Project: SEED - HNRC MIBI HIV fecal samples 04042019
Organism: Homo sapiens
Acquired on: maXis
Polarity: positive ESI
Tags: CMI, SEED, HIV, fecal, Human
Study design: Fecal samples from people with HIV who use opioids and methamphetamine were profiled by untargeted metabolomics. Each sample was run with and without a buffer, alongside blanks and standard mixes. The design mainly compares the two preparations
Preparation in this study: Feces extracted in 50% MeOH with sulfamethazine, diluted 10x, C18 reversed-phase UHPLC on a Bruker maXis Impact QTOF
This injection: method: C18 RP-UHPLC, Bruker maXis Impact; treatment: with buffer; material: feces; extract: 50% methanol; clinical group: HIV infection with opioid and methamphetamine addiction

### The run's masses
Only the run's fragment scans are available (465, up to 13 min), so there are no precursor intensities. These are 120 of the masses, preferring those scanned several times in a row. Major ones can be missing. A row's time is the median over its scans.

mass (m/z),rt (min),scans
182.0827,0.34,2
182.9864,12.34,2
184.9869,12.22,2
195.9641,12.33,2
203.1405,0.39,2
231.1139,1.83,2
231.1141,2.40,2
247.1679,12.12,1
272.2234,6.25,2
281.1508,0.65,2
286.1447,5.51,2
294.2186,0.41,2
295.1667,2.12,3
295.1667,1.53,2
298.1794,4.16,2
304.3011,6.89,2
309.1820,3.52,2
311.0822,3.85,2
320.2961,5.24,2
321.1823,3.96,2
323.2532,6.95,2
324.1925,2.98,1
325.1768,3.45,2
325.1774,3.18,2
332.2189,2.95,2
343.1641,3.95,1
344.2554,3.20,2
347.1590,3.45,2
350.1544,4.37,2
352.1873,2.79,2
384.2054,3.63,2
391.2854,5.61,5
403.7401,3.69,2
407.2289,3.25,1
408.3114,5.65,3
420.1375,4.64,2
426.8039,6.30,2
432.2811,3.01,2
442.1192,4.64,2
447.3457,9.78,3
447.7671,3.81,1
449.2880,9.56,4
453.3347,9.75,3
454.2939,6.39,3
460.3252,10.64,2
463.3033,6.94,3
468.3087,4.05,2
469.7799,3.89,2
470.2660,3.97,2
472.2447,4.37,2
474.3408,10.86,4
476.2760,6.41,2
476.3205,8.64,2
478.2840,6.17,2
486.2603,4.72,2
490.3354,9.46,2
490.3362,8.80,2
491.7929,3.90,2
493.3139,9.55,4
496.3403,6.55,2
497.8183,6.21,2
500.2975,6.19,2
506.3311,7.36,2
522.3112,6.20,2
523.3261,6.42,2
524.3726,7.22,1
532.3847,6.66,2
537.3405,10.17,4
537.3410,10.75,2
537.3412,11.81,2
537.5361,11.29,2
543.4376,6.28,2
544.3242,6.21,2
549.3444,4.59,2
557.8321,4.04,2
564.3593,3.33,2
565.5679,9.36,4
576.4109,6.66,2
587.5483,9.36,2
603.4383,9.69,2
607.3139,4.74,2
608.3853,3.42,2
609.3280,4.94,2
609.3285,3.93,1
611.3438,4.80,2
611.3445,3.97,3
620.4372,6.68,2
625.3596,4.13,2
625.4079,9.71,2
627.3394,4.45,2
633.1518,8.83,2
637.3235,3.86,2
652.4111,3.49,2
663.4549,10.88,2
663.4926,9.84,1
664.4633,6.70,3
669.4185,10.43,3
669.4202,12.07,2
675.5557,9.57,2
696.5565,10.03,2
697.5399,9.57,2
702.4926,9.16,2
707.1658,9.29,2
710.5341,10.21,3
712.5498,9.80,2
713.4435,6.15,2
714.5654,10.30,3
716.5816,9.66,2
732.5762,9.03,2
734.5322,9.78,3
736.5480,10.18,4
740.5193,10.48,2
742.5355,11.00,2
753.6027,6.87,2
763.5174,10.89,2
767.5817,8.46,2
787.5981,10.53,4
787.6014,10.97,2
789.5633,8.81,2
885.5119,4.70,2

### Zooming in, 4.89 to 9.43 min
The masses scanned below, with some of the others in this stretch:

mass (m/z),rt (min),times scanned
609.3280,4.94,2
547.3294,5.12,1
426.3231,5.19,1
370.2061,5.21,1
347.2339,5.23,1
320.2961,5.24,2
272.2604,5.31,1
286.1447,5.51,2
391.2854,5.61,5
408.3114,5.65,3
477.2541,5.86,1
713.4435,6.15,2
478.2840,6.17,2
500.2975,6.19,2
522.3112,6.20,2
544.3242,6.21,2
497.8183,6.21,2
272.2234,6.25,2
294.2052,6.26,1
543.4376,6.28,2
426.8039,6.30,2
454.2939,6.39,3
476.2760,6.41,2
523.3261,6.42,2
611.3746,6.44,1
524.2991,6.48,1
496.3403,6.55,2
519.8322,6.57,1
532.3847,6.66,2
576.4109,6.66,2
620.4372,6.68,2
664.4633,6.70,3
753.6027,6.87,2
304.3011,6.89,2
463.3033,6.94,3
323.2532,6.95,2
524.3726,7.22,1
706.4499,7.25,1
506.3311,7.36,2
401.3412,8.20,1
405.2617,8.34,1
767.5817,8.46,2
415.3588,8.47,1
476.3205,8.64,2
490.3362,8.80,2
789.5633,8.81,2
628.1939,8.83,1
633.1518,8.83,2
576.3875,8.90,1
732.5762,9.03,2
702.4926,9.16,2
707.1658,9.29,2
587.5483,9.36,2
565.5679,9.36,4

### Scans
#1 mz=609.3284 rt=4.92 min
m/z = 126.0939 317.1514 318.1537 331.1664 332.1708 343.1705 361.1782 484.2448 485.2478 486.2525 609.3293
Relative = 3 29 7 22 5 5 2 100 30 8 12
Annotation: Likely formula C33H44N4O7 ([M+H]+, ion C33H45N4O7+). This scan alone may not settle the call.
Assigned peaks:
  609.3293 = C33H45N4O7+ (precursor)
  484.2448 = C26H34N3O6+
  317.1514 = C17H21N2O4+

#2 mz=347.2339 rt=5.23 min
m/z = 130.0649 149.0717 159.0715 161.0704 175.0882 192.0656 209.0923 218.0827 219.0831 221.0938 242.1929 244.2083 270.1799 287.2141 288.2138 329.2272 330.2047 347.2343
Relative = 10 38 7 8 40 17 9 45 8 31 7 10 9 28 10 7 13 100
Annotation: Likely formula C20H30N2O3 ([M+H]+, ion C20H31N2O3+).
Assigned peaks:
  347.2343 = C20H31N2O3+ (precursor)
  329.2272 = C20H29N2O2+ (H2O lost)
  287.2141 = C18H27N2O+ (C2H4O2 lost)
  244.2083 = C17H26N+
  242.1929 = C17H24N+
  221.0938 = C11H13N2O3+
  218.0827 = C12H12NO3+
  209.0923 = C10H13N2O3+
  192.0656 = C10H10NO3+
  175.0882 = C10H11N2O+
  149.0717 = C8H9N2O+
  130.0649 = C9H8N+

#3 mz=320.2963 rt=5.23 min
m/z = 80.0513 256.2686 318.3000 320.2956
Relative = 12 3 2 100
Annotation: Composition C21H38NO+; not identified further. This scan alone may not settle the call.
Assigned peaks:
  320.2956 = C21H38NO+ (precursor)
  80.0513 = C5H6N+

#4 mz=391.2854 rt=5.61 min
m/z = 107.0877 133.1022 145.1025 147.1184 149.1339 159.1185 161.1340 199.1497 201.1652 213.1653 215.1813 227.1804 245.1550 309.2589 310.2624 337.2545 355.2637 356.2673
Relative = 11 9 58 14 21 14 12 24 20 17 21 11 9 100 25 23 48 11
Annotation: Neutral formula C24H38O4 ([M+H]+); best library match 12-Ketolithocholic acid, SMILES CC(CCC(=O)O)C1CCC2C3CCC4CC(O)CCC4(C)C3CC(=O)C12C.
Assigned peaks:
  355.2637 = C24H35O2+ (2 H2O lost)
  337.2545 = C24H33O+ (3 H2O lost)
  309.2589 = C23H33+
  245.1550 = C16H21O2+
  227.1804 = C17H23+
  215.1813 = C16H23+
  213.1653 = C16H21+
  201.1652 = C15H21+
  199.1497 = C15H19+
  161.1340 = C12H17+
  159.1185 = C12H15+
  149.1339 = C11H17+
  147.1184 = C11H15+
  145.1025 = C11H13+
  133.1022 = C10H13+
  107.0877 = C8H11+

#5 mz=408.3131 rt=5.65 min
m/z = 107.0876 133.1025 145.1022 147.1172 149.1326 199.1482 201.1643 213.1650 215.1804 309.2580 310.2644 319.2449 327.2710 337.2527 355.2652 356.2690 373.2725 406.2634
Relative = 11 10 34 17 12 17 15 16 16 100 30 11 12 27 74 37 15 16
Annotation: Appears at about the same time as scan 4, and the two masses fit one molecule, C24H38O4, as [M+H]+ there and [M+NH4]+ here. Tentatively 12-Ketolithocholic acid, CC(CCC(=O)O)C1CCC2C3CCC4CC(O)CCC4(C)C3CC(=O)C12C (C24H38O4, [M+NH4]+). Class: Steroids and steroid derivatives.
Structure candidates for C24H38O4 [M+NH4]+, most likely first:
  12-Ketolithocholic acid, CC(CCC(=O)O)C1CCC2C3CCC4CC(O)CCC4(C)C3CC(=O)C12C, p=56%
  7beta-Hydroxy-12-oxo-5beta-cholan-24-oic Acid, CC(CCC(=O)O)C1CCC2C3C(O)CC4CCCCC4(C)C3CC(=O)C12C, p=7%
  3a,7k-chenodeoxy-cholic-acid, CC(CCC(=O)O)C1CCC2C3C(=O)CC4CC(O)CCC4(C)C3CCC12C, p=6%
  something else, p=31%
Assigned peaks:
  355.2652 = C24H35O2+ (2 H2O + NH3 lost)
  337.2527 = C24H33O+
  327.2710 = C23H35O+
  319.2449 = C24H31+
  309.2580 = C23H33+
  215.1804 = C16H23+
  213.1650 = C16H21+
  201.1643 = C15H21+
  199.1482 = C15H19+
  149.1326 = C11H17+
  147.1172 = C11H15+
  145.1022 = C11H13+
  133.1025 = C10H13+
  107.0876 = C8H11+

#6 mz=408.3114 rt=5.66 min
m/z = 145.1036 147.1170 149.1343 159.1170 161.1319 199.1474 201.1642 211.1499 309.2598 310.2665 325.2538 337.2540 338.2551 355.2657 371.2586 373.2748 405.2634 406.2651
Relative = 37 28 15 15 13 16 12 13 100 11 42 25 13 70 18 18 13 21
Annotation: Appears at about the same time as scan 4, and together they fit one molecule, C24H38O4, as [M+H]+ there and [M+NH4]+ here. Likely 12-Ketolithocholic acid, CC(CCC(=O)O)C1CCC2C3CCC4CC(O)CCC4(C)C3CC(=O)C12C or a close isomer (C24H38O4, [M+NH4]+). Class: Steroids and steroid derivatives.
Structure candidates for C24H38O4 [M+NH4]+, most likely first:
  12-Ketolithocholic acid, CC(CCC(=O)O)C1CCC2C3CCC4CC(O)CCC4(C)C3CC(=O)C12C, p=39%
  7alpha-hydroxy-3-oxo-5beta-cholan-24-oate, CC(CCC(=O)O)C1CCC2C3C(O)CC4CC(=O)CCC4(C)C3CCC12C, p=8%
  7beta-Hydroxy-12-oxo-5beta-cholan-24-oic Acid, CC(CCC(=O)O)C1CCC2C3C(O)CC4CCCCC4(C)C3CC(=O)C12C, p=5%
  CC(CCC(=O)O)C1CCC2C3CC(=O)C4CC(O)CCC4(C)C3CCC12C, p=3%
  something else, p=45%
Assigned peaks:
  373.2748 = C24H37O3+ (H2O + NH3 lost)
  355.2657 = C24H35O2+ (2 H2O + NH3 lost)
  337.2540 = C24H33O+
  325.2538 = C23H33O+
  309.2598 = C23H33+
  211.1499 = C16H19+
  201.1642 = C15H21+
  159.1170 = C12H15+
  149.1343 = C11H17+
  147.1170 = C11H15+
  145.1036 = C11H13+

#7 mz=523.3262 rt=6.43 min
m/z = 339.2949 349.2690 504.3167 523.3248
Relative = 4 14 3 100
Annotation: Composition C27H48NaO8+; not identified further. This ion alone may not settle the call.

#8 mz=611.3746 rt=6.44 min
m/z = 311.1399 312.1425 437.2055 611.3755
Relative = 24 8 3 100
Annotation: Likely formula C31H56O10 ([M+Na]+, ion C31H56NaO10+). This ion alone may not settle the call.

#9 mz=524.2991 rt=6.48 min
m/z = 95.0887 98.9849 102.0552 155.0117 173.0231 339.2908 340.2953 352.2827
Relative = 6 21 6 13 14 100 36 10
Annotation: Composition C24H47NO9P+; not identified further.
Assigned peaks:
  339.2908 = C21H39O3+
  155.0117 = C3H8O5P+
  102.0552 = C4H8NO2+
  98.9849 = H4O4P+

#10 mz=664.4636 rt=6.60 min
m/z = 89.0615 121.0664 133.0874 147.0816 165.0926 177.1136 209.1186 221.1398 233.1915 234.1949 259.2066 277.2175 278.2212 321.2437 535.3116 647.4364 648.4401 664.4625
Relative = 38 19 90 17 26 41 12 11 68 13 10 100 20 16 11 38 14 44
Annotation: Tentatively Oxtoxynol-10, CC(C)(C)CC(C)(C)c1ccc(OCCOCCOCCOCCOCCOCCOCCOCCOCCOCCO)cc1 (C34H62O11, [M+NH4]+).
Structure candidates for C34H62O11 [M+NH4]+, most likely first:
  Oxtoxynol-10, CC(C)(C)CC(C)(C)c1ccc(OCCOCCOCCOCCOCCOCCOCCOCCOCCOCCO)cc1, p=58%
  CCCCCCCCc1ccc(OCCOCCOCCOCCOCCOCCOCCOCCOCCOCCO)cc1, p=10%
  CCCCCC(C)(C)c1ccc(OCCOCCOCCOCCOCCOCCOCCOCCOCCOCCO)cc1, p=4%
  something else, p=28%
Assigned peaks:
  664.4625 = C34H66NO11+ (precursor)
  647.4364 = C34H63O11+ (NH3 lost)
  535.3116 = C26H47O11+
  321.2437 = C20H33O3+
  277.2175 = C18H29O2+
  259.2066 = C18H27O+
  233.1915 = C16H25O+
  221.1398 = C10H21O5+
  209.1186 = C12H17O3+
  177.1136 = C8H17O4+
  165.0926 = C10H13O2+
  147.0816 = C10H11O+
  133.0874 = C6H13O3+
  121.0664 = C8H9O+
  89.0615 = C4H9O2+

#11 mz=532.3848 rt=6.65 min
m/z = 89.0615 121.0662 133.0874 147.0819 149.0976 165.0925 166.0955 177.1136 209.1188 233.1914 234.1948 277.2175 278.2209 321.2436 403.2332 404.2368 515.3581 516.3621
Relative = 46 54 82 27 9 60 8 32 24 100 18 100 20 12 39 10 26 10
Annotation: [M+NH4]+ of C28H50O8, probably CC(C)(C)CC(C)(C)c1ccc(OCCOCCOCCOCCOCCOCCOCCO)cc1.
Structure candidates for C28H50O8 [M+NH4]+, most likely first:
  CC(C)(C)CC(C)(C)c1ccc(OCCOCCOCCOCCOCCOCCOCCO)cc1, p=76%
  something else, p=24%
Assigned peaks:
  515.3581 = C28H51O8+ (NH3 lost)
  403.2332 = C20H35O8+
  277.2175 = C18H29O2+
  233.1914 = C16H25O+
  209.1188 = C12H17O3+
  165.0925 = C10H13O2+
  149.0976 = C10H13O+
  147.0819 = C10H11O+
  121.0662 = C8H9O+

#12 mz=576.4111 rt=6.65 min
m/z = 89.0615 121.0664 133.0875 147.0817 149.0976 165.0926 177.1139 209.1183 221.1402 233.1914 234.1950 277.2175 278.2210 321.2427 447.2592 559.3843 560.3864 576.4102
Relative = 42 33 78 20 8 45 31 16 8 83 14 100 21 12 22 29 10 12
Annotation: Tentatively Anapoe-X-114, CC(C)(C)CC(C)(C)c1ccc(OCCOCCOCCOCCOCCOCCOCCOCCO)cc1 (C30H54O9, [M+NH4]+).
Structure candidates for C30H54O9 [M+NH4]+, most likely first:
  Anapoe-X-114, CC(C)(C)CC(C)(C)c1ccc(OCCOCCOCCOCCOCCOCCOCCOCCO)cc1, p=59%
  something else, p=41%
Assigned peaks:
  576.4102 = C30H58NO9+ (precursor)
  559.3843 = C30H55O9+ (NH3 lost)
  447.2592 = C22H39O9+
  277.2175 = C18H29O2+
  233.1914 = C16H25O+
  221.1402 = C10H21O5+
  209.1183 = C12H17O3+
  177.1139 = C8H17O4+
  165.0926 = C10H13O2+
  149.0976 = C10H13O+
  147.0817 = C10H11O+
  133.0875 = C6H13O3+
  121.0664 = C8H9O+
  89.0615 = C4H9O2+

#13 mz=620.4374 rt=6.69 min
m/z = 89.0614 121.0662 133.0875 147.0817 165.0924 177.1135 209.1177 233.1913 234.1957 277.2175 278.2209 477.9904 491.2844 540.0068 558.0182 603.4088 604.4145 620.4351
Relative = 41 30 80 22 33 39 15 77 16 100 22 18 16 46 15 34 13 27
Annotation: Tentatively CCCCCCCCc1ccc(OCCOCCOCCOCCOCCOCCOCCOCCOCCO)cc1 or a related isomer (C32H58O10, [M+NH4]+).
Assigned peaks:
  620.4351 = C32H62NO10+ (precursor)
  603.4088 = C32H59O10+ (NH3 lost)
  491.2844 = C24H43O10+
  277.2175 = C18H29O2+
  233.1913 = C16H25O+
  209.1177 = C12H17O3+
  177.1135 = C8H17O4+
  165.0924 = C10H13O2+
  147.0817 = C10H11O+
  133.0875 = C6H13O3+
  121.0662 = C8H9O+
  89.0614 = C4H9O2+

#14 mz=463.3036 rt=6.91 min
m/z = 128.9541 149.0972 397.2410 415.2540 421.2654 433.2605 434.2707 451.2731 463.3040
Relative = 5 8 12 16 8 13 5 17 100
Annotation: Tentative composition C27H43O6+. This scan alone may not settle the call.
Assigned peaks:
  463.3040 = C27H43O6+ (precursor)
  433.2605 = C25H37O6+ (C2H6 lost)
  421.2654 = C24H37O6+ (C3H6 lost)
  415.2540 = C25H35O5+
  397.2410 = C25H33O4+
  149.0972 = C10H13O+

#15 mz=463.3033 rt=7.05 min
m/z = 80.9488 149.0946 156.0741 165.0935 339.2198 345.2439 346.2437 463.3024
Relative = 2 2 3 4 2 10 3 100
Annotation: Tentative composition C25H44NaO6+. Class: Prenol lipids.
Assigned peaks:
  463.3024 = C25H44NaO6+ (precursor)
  165.0935 = C10H13O2+
  149.0946 = C8H14NaO+

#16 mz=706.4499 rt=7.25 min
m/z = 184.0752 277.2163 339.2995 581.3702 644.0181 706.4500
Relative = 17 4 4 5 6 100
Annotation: Formula only (level 4): ion C39H65NO8P+; adduct uncertain.
Assigned peaks:
  706.4500 = C39H65NO8P+ (precursor)
  581.3702 = C32H54O7P+
  277.2163 = C18H29O2+
  184.0752 = C5H15NO4P+

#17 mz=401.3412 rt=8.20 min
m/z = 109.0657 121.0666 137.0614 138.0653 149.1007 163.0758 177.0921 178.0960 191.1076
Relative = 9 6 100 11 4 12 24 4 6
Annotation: Composition C27H45O2+; not identified further.
Assigned peaks:
  191.1076 = C12H15O2+
  177.0921 = C11H13O2+
  163.0758 = C10H11O2+
  137.0614 = C8H9O2+
  121.0666 = C8H9O+
  109.0657 = C7H9O+

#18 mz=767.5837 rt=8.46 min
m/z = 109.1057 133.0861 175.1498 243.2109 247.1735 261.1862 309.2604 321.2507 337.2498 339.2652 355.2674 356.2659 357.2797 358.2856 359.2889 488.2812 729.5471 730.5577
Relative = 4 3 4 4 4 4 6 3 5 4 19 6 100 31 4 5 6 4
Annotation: Likely formula C48H78O7 ([M+H]+, ion C48H79O7+).
Structure candidates for C48H78O7 [M+H]+, most likely first:
  CC(CCC(=O)OC1CCC2(C)C(C1)CC(O)C1C2CCC2(C)C(C(C)CCC(=O)O)CCC12)C1CCC2C3C(O)CC4CC(O)CCC4(C)C3CCC12C, p=12%
  CC(CCC(=O)OC1CCC2(C)C(CCC3C2CC(O)C2(C)C(C(C)CCC(=O)O)CCC32)C1)C1CCC2C3CCC4CC(O)CCC4(C)C3CC(O)C12C, p=8%
  CC(CCC(=O)O)C1CCC2C3C(O)CC4CC(OC(=O)CCC(C)C5CCC6C7CCC8CC(O)CCC8(C)C7CC(O)C56C)CCC4(C)C3CCC12C, p=3%
  CC(CCC(=O)OC1CCC2(C)C(C1)CC(O)C1C2CCC2(C)C(C(C)CCC(=O)O)CCC12)C1CCC2C3CC(O)C4CC(O)CCC4(C)C3CCC12C, p=3%
  CC(CCC(=O)OC1CC2CC(O)CCC2(C)C2CCC3(C)C(C(C)CCC(=O)O)CCC3C12)C1CCC2C3C(O)CC4CC(O)CCC4(C)C3CCC12C, p=3%
  something else, p=71%
Assigned peaks:
  357.2797 = C24H37O2+
  355.2674 = C24H35O2+
  309.2604 = C23H33+
  247.1735 = C16H23O2+
  243.2109 = C18H27+

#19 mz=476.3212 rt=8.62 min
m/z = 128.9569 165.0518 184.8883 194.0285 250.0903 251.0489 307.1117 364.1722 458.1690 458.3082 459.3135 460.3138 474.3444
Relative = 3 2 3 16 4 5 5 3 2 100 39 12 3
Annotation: Tentative composition C28H46NO3S+.
Assigned peaks:
  458.3082 = C28H44NO2S+ (H2O lost)
  194.0285 = C9H8NO2S+

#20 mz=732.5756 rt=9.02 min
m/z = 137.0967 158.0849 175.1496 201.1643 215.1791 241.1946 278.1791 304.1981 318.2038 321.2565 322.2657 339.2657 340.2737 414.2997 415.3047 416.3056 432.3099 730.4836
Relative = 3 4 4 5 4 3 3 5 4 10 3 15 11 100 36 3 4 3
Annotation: Tentative composition C44H78NO7+. This scan alone may not settle the call.
Assigned peaks:
  201.1643 = C15H21+

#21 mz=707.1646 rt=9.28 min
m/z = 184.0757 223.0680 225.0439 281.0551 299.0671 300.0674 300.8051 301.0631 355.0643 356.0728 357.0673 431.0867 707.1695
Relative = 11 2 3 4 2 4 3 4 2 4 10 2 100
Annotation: Reads as siloxane background ion. This scan alone may not settle the call.

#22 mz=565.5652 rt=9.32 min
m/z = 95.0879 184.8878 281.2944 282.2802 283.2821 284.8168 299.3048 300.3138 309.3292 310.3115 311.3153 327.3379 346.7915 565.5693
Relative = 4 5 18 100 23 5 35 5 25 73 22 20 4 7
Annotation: Likely N-[2-(hexadecanoylamino)ethyl]octadecanamide, CCCCCCCCCCCCCCCCCC(=O)NCCNC(=O)CCCCCCCCCCCCCCC or a close isomer (C36H72N2O2, [M+H]+).
Assigned peaks:
  565.5693 = C36H73N2O2+ (precursor)
  327.3379 = C20H43N2O+
  310.3115 = C20H40NO+
  309.3292 = C20H41N2+
  282.2802 = C18H36NO+

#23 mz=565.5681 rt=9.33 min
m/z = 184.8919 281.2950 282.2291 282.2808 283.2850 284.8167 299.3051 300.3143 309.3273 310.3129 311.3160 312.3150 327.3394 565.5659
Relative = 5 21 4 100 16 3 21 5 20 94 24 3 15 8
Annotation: Likely N-[2-(hexadecanoylamino)ethyl]octadecanamide, CCCCCCCCCCCCCCCCCC(=O)NCCNC(=O)CCCCCCCCCCCCCCC or a close isomer (C36H72N2O2, [M+H]+). Class: Fatty Acyls.
Assigned peaks:
  565.5659 = C36H73N2O2+ (precursor)
  327.3394 = C20H43N2O+
  310.3129 = C20H40NO+
  309.3273 = C20H41N2+
  299.3051 = C18H39N2O+
  282.2808 = C18H36NO+
  281.2950 = C18H37N2+

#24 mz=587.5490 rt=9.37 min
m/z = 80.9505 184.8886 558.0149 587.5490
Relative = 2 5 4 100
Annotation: Comes out with scan 22, and together they fit one molecule, C36H72N2O2, as [M+H]+ there and [M+Na]+ here. The ion is then C36H72N2NaO2+.

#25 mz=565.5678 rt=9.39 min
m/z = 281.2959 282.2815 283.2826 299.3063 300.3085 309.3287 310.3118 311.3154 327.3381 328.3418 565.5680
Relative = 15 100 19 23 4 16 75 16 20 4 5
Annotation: Likely N-[2-(hexadecanoylamino)ethyl]octadecanamide, CCCCCCCCCCCCCCCCCC(=O)NCCNC(=O)CCCCCCCCCCCCCCC or a close isomer (C36H72N2O2, [M+H]+). Class: Fatty Acyls.
Assigned peaks:
  565.5680 = C36H73N2O2+ (precursor)
  327.3381 = C20H43N2O+
  310.3118 = C20H40NO+
  309.3287 = C20H41N2+
  299.3063 = C18H39N2O+
  282.2815 = C18H36NO+
  281.2959 = C18H37N2+

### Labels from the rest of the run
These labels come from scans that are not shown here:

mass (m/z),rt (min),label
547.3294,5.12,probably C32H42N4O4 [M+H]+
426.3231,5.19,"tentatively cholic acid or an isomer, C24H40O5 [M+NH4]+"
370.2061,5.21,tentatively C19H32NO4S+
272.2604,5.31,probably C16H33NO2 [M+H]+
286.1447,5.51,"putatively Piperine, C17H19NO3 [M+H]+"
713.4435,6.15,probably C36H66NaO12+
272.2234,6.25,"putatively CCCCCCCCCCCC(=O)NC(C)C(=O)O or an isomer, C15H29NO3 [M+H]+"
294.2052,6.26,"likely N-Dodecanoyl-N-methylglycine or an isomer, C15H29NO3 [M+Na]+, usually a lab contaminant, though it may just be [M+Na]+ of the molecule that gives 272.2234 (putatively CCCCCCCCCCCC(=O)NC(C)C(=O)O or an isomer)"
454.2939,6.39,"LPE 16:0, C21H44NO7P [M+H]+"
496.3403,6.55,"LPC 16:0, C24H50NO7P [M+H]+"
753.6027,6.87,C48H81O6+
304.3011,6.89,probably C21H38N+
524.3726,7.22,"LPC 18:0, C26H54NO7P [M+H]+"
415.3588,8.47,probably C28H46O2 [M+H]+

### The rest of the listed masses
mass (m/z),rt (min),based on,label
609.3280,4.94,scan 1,probably C33H44N4O7 [M+H]+
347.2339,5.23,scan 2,probably C20H30N2O3 [M+H]+
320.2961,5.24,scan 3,probably C21H38NO+
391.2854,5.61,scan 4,"putatively 12-Ketolithocholic acid, C24H38O4 [M+H]+"
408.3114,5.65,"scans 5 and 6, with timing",probably [M+NH4]+ of the molecule that gives 391.2854 (putatively 12-Ketolithocholic acid)
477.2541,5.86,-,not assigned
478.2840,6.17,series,"likely a PEG-type polymer or detergent, in a series 44.026 Da apart in neutral mass"
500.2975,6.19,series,"likely a PEG-type polymer or detergent, in a series 44.026 Da apart in neutral mass"
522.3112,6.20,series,"likely a PEG-type polymer or detergent, in a series 44.026 Da apart in neutral mass"
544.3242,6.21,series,"likely a PEG-type polymer or detergent, in a series 44.026 Da apart in neutral mass"
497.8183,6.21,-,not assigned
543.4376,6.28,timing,probably [2M+H]+ of the molecule that gives 272.2234 (putatively CCCCCCCCCCCC(=O)NC(C)C(=O)O or an isomer)
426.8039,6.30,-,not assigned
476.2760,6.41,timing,probably [M+Na]+ of the molecule that gives 454.2939 (LPE 16:0)
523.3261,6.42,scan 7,probably C27H48NaO8+
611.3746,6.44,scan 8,probably C31H56O10 [M+Na]+
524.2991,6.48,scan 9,C24H47NO9P+
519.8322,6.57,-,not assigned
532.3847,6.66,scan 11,"likely CC(C)(C)CC(C)(C)c1ccc(OCCOCCOCCOCCOCCOCCOCCO)cc1, C28H50O8 [M+NH4]+, usually a lab contaminant"
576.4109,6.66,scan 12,"tentatively Anapoe-X-114, C30H54O9 [M+NH4]+, usually a lab contaminant"
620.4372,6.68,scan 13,"tentatively CCCCCCCCc1ccc(OCCOCCOCCOCCOCCOCCOCCOCCOCCO)cc1 or an isomer, C32H58O10 [M+NH4]+, usually a lab contaminant"
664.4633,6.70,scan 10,"tentatively Oxtoxynol-10, C34H62O11 [M+NH4]+, usually a lab contaminant"
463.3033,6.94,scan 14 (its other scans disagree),tentatively C27H43O6+
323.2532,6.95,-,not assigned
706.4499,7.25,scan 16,C39H65NO8P+
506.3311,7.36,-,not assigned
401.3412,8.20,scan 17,C27H45O2+
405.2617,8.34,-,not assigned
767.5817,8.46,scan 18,probably C48H78O7 [M+H]+
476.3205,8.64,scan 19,tentatively C28H46NO3S+
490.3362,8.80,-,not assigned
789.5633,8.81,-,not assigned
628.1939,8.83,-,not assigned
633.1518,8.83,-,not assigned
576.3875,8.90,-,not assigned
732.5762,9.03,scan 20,tentatively C44H78NO7+
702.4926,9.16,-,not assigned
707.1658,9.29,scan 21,probably a siloxane background ion
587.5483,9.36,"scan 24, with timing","probably [M+Na]+ of the molecule that gives 565.5679 (likely N-[2-(hexadecanoylamino)ethyl]octadecanamide or an isomer), usually a lab contaminant"
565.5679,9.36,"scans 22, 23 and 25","likely N-[2-(hexadecanoylamino)ethyl]octadecanamide or an isomer, C36H72N2O2 [M+H]+, usually a lab contaminant"

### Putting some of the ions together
- At 5.61 min, 2 masses probably come from one molecule, putatively 12-Ketolithocholic acid (C24H38O4): 391.2854 [M+H]+ and 408.3114 [M+NH4]+.
- At 6.25 min, 2 masses probably come from one molecule, putatively CCCCCCCCCCCC(=O)NC(C)C(=O)O or an isomer (C15H29NO3): 272.2234 [M+H]+ and 543.4376 [2M+H]+.
- At 6.39 min, 2 masses probably come from one molecule, LPE 16:0 (C21H44NO7P): 454.2939 [M+H]+ and 476.2760 [M+Na]+.
- At 9.36 min, 2 masses probably come from one molecule, likely N-[2-(hexadecanoylamino)ethyl]octadecanamide or an isomer (C36H72N2O2), usually a lab contaminant: 565.5679 [M+H]+ and 587.5483 [M+Na]+.